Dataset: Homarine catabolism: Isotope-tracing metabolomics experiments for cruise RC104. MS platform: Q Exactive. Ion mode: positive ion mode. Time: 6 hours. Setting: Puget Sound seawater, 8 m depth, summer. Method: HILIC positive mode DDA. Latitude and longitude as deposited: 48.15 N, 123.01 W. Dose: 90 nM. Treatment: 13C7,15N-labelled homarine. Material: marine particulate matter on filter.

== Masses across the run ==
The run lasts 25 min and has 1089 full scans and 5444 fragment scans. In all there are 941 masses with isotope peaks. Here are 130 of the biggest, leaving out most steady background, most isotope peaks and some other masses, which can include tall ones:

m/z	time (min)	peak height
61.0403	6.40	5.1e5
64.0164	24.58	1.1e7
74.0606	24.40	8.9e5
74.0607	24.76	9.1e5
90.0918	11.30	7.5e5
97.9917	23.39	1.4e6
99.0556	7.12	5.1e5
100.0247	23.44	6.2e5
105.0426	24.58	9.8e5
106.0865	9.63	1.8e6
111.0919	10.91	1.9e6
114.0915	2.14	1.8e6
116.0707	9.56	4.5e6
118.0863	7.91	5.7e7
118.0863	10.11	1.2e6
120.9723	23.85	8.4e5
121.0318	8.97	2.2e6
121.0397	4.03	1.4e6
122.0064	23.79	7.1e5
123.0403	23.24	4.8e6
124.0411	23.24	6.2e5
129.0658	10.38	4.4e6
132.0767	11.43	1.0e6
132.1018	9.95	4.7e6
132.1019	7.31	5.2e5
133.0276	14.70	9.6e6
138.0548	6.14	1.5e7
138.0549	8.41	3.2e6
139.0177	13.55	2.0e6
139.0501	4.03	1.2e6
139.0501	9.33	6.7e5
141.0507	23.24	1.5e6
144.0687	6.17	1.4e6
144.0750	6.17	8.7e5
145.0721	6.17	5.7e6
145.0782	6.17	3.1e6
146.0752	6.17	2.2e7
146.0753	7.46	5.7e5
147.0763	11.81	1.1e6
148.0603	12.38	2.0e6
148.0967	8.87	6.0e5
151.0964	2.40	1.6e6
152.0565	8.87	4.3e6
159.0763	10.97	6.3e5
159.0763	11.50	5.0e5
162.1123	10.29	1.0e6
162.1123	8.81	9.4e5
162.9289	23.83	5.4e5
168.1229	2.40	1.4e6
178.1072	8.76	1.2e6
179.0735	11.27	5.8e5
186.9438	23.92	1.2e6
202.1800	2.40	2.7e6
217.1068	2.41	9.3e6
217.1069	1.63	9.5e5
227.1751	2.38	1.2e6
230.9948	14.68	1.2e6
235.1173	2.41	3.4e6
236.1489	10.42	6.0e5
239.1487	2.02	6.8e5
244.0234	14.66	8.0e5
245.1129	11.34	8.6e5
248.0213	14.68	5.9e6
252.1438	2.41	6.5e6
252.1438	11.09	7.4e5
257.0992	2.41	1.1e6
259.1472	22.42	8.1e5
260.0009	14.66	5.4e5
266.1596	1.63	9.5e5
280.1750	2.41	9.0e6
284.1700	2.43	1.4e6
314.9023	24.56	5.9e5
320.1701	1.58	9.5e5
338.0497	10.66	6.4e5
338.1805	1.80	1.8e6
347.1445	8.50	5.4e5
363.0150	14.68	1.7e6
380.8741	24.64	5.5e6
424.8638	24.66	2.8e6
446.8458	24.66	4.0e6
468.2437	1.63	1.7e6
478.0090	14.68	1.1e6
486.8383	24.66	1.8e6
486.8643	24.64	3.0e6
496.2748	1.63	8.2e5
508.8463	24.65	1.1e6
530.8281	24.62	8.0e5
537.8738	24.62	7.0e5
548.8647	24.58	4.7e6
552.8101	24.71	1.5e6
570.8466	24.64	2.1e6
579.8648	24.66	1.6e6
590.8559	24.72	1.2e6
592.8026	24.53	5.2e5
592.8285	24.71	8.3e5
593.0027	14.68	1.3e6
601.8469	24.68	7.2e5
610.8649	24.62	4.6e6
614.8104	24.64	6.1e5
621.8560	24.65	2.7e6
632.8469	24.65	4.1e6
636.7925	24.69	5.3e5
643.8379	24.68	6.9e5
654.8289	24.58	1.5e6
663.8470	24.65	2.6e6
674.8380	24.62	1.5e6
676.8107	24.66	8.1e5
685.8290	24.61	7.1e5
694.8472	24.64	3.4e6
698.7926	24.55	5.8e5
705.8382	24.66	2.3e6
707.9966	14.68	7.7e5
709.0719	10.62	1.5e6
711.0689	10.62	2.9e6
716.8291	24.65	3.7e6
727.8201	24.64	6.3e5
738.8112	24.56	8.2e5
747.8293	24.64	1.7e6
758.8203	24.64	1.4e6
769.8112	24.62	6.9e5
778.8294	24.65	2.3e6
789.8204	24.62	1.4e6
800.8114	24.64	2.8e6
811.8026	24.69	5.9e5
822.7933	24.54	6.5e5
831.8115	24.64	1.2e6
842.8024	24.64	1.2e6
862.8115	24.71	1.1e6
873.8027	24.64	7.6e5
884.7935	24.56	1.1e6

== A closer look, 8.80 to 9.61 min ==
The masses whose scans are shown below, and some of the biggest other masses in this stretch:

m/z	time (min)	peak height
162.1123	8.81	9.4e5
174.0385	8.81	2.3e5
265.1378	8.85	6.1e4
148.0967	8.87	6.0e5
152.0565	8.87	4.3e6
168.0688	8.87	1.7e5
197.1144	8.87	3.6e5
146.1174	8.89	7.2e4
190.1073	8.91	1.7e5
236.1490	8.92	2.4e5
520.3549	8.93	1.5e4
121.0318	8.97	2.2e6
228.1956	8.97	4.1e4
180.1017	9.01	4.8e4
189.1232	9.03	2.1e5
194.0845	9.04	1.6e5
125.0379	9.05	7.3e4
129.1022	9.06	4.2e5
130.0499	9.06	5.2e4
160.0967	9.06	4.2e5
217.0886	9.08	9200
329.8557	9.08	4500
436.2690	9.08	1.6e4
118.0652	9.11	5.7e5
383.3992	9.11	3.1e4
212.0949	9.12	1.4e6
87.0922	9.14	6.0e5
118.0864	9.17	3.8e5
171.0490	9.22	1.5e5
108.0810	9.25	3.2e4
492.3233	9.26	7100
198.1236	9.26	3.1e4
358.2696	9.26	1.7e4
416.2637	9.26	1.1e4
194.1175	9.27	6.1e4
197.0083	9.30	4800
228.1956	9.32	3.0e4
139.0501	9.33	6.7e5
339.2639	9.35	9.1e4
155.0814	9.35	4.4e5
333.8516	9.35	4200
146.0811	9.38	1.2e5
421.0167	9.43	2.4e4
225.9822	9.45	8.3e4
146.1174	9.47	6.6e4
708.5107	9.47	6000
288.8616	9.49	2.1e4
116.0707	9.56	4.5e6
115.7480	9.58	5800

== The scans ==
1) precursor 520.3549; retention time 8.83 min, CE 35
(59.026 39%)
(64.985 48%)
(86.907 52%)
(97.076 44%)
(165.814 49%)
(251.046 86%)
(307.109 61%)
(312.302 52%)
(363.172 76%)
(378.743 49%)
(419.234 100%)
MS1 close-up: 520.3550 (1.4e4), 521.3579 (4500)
Tentative composition C30H51NO4P+. This scan alone may not settle the call.

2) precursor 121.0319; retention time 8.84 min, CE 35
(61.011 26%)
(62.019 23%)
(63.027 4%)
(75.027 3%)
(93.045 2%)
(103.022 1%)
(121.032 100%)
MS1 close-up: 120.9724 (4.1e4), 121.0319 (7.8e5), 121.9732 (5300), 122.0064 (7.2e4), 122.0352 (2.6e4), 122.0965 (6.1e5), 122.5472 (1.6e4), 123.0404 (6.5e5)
C4H9O2S+; most likely C4H8O2S as [M+H]+. No structure assigned.

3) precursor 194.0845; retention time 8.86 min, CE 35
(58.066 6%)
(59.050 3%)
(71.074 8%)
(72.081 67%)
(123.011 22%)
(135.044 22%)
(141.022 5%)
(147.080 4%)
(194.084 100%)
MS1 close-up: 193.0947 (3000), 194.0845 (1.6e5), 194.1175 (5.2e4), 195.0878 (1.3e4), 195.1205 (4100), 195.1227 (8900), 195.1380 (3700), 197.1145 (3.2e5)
Tentative composition C7H16NO3S+.

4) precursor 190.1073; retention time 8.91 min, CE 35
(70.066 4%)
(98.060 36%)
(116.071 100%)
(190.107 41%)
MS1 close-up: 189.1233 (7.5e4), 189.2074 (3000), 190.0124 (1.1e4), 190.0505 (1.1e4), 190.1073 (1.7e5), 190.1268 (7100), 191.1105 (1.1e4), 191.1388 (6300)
Composition C8H16NO4+; not identified further.

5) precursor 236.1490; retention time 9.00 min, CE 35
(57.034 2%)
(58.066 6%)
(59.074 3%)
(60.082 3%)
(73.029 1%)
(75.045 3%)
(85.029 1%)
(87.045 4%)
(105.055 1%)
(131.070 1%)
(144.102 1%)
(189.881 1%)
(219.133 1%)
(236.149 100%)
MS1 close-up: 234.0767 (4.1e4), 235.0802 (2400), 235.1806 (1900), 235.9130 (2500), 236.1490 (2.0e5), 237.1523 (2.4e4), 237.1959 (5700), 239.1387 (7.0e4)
[M+H]+ of C10H21NO5, probably C[N+](C)(C)C(CCOCC(O)CO)C(=O)[O-].
Candidates for C10H21NO5 [M+H]+, with the chance of each: C[N+](C)(C)C(CCOCC(O)CO)C(=O)[O-] 0.76; other 0.24

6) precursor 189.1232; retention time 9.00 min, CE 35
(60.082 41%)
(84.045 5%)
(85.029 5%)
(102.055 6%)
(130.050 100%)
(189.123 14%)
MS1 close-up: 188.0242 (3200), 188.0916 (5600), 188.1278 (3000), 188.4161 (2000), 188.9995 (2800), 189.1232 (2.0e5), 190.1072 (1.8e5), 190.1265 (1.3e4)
Composition C8H17N2O3+; not identified further.

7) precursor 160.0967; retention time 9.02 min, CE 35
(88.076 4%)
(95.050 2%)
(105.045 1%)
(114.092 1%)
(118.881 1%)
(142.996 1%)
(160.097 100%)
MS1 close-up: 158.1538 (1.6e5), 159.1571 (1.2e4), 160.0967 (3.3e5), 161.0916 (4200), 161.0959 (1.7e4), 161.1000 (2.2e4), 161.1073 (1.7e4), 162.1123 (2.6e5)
Composition C7H14NO3+; not identified further.

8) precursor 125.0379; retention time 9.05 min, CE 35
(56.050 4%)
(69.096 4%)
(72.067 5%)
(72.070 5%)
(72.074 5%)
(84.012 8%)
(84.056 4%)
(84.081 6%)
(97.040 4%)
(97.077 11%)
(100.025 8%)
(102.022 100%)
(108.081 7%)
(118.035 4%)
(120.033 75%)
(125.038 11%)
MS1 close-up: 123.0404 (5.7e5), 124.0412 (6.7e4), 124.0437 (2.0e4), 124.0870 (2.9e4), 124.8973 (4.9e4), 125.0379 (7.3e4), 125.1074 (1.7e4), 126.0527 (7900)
Unassigned. The spectrum may be mixed.

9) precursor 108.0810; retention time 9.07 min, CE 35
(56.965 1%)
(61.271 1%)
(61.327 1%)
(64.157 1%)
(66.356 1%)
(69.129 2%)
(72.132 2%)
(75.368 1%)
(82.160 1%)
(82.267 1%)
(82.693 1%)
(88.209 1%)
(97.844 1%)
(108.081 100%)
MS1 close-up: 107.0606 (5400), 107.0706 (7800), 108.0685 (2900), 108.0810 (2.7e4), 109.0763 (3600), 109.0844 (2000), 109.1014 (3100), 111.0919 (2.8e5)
Composition C7H10N+; not identified further. This scan alone may not settle the call.

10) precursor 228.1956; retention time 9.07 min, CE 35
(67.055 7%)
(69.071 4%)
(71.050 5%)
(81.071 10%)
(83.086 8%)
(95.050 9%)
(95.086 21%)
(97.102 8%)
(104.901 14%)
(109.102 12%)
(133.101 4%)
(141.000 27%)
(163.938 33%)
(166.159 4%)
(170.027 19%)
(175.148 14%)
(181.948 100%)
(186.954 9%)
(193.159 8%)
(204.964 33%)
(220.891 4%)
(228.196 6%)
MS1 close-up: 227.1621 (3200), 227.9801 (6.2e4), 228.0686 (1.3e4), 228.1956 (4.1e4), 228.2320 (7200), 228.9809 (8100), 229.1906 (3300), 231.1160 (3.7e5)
Tentative composition C13H26NO2+. Some main peaks are unassigned, so the spectrum may be mixed. The spectrum may be mixed.

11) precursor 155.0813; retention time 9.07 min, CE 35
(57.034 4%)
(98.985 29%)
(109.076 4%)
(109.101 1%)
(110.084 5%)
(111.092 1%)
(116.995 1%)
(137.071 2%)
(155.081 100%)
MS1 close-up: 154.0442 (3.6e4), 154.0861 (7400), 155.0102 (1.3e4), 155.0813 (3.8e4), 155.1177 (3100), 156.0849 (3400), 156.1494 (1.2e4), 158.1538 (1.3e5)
C7H11N2O2+; most likely C7H10N2O2 as [M+H]+. No structure assigned.

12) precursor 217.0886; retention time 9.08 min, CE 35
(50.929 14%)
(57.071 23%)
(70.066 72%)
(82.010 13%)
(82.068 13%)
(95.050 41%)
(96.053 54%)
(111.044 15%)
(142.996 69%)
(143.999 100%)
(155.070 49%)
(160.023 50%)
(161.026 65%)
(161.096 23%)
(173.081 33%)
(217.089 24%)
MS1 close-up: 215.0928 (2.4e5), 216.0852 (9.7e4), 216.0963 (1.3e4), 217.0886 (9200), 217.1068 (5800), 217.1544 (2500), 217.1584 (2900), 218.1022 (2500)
Losses from the precursor: C4H8 to 161.026. By mass alone: 155.070 C8H11O3+, 111.044 C6H7O2+, 95.050 C6H7O+. The spectrum may be mixed.

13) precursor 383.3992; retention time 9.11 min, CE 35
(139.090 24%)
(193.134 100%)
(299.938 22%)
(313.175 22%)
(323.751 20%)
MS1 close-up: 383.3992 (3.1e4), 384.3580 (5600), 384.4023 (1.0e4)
Candidate ion formulas, none certain: C24H51N2O+, score 0.29.

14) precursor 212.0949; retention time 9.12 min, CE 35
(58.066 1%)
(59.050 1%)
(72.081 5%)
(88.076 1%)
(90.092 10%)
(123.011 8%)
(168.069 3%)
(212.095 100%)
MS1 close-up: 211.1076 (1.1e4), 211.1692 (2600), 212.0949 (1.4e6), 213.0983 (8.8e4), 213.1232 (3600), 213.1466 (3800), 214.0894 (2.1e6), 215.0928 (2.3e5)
Composition C7H18NO4S+; not identified further.

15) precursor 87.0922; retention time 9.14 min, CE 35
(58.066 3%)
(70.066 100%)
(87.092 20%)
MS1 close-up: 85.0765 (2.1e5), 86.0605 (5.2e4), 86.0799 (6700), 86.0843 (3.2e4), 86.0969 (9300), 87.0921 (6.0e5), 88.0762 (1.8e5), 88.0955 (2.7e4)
C4H11N2+; most likely C4H10N2 as [M+H]+. No structure assigned.
Candidates for C4H10N2 [M+H]+, with the chance of each: 2-methylprop-1-ene-1,1-diamine, CC(C)=C(N)N 0.11; 1-imino-2-methylpropan-2-amine, CC(C)(N)C=N 0.04; but-3-ene-1,1-diamine, C=CCC(N)N 0.04; 2-(methylideneamino)propan-2-amine, C=NC(C)(C)N 0.04; pyrrolidin-3-amine, NC1CCNC1 0.03; other 0.74

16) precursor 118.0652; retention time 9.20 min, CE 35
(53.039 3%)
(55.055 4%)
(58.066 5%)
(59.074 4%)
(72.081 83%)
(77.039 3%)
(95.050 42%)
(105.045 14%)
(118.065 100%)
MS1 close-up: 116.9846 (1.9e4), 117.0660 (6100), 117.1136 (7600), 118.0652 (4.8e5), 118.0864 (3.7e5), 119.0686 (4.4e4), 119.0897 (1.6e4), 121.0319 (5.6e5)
Composition C8H8N+; not identified further. This scan alone may not settle the call.

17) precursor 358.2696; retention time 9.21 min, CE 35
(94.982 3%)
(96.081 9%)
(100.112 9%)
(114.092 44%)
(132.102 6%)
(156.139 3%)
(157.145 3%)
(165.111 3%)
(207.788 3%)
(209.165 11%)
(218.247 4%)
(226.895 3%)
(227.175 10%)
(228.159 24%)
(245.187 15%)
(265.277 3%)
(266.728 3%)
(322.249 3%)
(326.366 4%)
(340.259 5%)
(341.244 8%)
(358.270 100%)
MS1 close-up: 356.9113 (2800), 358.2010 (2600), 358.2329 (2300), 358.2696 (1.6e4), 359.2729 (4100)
Tentatively 6-[6-(6-aminohexanoylamino)hexanoylamino]hexanoic acid, NCCCCCC(=O)NCCCCCC(=O)NCCCCCC(=O)O (C18H35N3O4, [M+H]+).
Candidates for C18H35N3O4 [M+H]+, with the chance of each: 6-[6-(6-aminohexanoylamino)hexanoylamino]hexanoic acid, NCCCCCC(=O)NCCCCCC(=O)NCCCCCC(=O)O 0.69; other 0.31

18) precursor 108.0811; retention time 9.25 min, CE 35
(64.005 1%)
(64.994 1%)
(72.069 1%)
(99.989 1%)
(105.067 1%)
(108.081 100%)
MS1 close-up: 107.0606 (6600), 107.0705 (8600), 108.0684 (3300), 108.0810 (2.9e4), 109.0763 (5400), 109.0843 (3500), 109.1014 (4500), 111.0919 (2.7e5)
Tentative composition C7H10N+. This scan alone may not settle the call.

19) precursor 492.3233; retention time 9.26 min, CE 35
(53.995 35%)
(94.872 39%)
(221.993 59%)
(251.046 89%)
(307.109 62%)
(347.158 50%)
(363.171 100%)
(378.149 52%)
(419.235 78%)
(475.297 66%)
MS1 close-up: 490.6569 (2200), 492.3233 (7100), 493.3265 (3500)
C28H47NO4P+; most likely C28H43O4P as [M+NH4]+. No structure assigned.

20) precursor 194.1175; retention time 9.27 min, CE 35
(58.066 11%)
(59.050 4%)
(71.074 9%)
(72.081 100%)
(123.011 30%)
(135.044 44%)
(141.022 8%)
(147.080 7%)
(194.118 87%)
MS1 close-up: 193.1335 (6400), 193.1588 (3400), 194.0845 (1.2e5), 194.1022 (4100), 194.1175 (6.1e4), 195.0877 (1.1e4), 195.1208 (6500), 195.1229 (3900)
C11H16NO2+; most likely C11H15NO2 as [M+H]+. No structure assigned. The spectrum may be mixed.
Candidates for C11H15NO2 [M+H]+, with the chance of each: 3,4-Methylenedioxy-N-methylamphetamine (MDMA), CNC(C)Cc1ccc2c(c1)OCO2 0.05; 1,3-Benzodioxolylbutanamine, CCC(N)Cc1ccc2c(c1)OCO2 0.05; other 0.90

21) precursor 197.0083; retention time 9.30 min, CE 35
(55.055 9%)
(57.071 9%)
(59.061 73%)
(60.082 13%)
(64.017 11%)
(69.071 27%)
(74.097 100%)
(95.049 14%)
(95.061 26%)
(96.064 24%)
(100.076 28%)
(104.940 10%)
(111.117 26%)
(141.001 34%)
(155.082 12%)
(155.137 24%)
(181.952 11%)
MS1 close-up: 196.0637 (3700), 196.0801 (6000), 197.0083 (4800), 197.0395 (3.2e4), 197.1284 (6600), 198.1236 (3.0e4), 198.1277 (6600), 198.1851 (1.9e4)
Reads as inorganic or metal-containing ion. This scan alone may not settle the call. The spectrum may be mixed.

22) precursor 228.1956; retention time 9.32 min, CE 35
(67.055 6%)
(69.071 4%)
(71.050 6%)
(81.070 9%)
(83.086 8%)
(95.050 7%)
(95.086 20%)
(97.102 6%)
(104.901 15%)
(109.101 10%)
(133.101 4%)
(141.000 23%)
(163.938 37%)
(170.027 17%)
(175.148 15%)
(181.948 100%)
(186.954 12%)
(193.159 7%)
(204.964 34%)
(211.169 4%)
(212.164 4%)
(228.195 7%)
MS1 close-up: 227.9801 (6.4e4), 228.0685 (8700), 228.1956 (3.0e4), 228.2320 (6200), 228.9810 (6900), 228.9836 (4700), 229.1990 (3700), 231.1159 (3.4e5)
Tentative composition C13H26NO2+. Some main peaks are unassigned, so the spectrum may be mixed. The spectrum may be mixed.

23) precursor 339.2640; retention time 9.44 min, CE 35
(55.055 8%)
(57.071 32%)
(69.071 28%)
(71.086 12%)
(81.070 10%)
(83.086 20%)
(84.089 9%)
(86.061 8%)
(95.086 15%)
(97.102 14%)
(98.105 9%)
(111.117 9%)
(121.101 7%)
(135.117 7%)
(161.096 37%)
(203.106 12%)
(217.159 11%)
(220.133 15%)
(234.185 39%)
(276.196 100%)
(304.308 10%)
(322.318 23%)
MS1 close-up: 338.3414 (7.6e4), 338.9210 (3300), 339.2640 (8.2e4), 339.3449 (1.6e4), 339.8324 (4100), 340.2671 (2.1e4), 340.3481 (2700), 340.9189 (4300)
Candidate ion formulas, none certain: C19H35N2O3+, score 0.63. The first would be C19H34N2O3 as [M+H]+. By mass alone: 161.096 C11H13O+, 97.102 C7H13+, 95.086 C7H11+, 83.086 C6H11+, 71.086 C5H11+.

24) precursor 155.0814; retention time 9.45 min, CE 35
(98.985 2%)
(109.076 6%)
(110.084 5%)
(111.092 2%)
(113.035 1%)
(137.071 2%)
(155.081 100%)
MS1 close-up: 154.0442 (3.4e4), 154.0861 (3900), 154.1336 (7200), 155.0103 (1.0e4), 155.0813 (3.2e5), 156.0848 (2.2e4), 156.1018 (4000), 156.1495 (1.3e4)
Composition C7H11N2O2+; not identified further.
Candidates for C7H10N2O2 [M+H]+, with the chance of each: 2-(3,5-dimethylimidazol-4-yl)acetic acid, Cc1ncn(C)c1CC(=O)O 0.09; 2-(2,3-dimethylimidazol-4-yl)acetic acid, Cc1ncc(CC(=O)O)n1C 0.03; other 0.88

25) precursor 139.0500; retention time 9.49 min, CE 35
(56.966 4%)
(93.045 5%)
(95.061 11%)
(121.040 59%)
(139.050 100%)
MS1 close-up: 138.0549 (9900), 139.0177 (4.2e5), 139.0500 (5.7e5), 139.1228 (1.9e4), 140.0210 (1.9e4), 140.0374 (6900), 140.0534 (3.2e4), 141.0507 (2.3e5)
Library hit: Urocanic acid; C6H6N2O2; [M+H]+; O=C(O)C=Cc1c[nH]cn1.

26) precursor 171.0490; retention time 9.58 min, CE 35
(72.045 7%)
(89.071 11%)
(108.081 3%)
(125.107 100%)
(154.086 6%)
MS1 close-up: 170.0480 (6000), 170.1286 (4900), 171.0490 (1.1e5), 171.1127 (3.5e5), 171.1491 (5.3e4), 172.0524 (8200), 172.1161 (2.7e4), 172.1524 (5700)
Not annotated. The spectrum may be mixed.

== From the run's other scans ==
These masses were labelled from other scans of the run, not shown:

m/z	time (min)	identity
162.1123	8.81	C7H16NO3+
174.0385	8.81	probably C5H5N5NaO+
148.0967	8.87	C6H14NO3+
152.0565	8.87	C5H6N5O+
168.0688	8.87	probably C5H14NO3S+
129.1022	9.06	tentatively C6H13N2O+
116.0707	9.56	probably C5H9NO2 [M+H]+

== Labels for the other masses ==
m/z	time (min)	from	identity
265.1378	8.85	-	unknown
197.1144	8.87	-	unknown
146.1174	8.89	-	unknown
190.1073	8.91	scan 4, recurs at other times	C8H16NO4+ (perhaps background, or a peak's tail)
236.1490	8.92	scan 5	likely C[N+](C)(C)C(CCOCC(O)CO)C(=O)[O-], C10H21NO5 [M+H]+
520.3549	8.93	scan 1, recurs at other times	tentatively C30H51NO4P+ (perhaps background, or a peak's tail)
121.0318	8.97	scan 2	probably C4H8O2S [M+H]+
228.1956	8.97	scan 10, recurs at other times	tentatively C13H26NO2+ (the spectrum may be mixed) (perhaps background, or a peak's tail)
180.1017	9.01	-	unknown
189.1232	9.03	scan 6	C8H17N2O3+
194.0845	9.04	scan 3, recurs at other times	tentatively C7H16NO3S+ (perhaps background, or a peak's tail)
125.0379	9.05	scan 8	unknown
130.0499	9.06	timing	probably an in-source fragment of the molecule that gives 189.1232 (C8H17N2O3+)
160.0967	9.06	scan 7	C7H14NO3+
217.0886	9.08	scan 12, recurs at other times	unknown (perhaps background, or a peak's tail)
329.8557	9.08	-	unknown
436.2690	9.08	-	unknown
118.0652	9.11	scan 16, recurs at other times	probably C8H8N+ (perhaps background, or a peak's tail)
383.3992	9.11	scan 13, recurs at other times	unknown (perhaps background, or a peak's tail)
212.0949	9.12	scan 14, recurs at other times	C7H18NO4S+ (perhaps background, or a peak's tail)
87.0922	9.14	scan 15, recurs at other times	probably C4H10N2 [M+H]+ (perhaps background, or a peak's tail)
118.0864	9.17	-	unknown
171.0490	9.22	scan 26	unknown
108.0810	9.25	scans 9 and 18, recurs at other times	probably C7H10N+ (perhaps background, or a peak's tail)
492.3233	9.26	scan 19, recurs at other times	probably C28H43O4P [M+NH4]+ (perhaps background, or a peak's tail)
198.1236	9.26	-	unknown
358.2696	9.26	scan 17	tentatively 6-[6-(6-aminohexanoylamino)hexanoylamino]hexanoic acid, C18H35N3O4 [M+H]+, usually a lab contaminant
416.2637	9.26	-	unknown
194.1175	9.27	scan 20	probably C11H15NO2 [M+H]+ (the spectrum may be mixed)
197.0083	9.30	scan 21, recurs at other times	probably an inorganic or metal-containing ion (perhaps background, or a peak's tail)
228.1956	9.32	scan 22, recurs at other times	tentatively C13H26NO2+ (the spectrum may be mixed) (perhaps background, or a peak's tail)
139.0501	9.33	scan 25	putatively Urocanic acid, C6H6N2O2 [M+H]+
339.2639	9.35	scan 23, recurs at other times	unknown (perhaps background, or a peak's tail)
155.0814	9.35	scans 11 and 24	probably C7H10N2O2 [M+H]+
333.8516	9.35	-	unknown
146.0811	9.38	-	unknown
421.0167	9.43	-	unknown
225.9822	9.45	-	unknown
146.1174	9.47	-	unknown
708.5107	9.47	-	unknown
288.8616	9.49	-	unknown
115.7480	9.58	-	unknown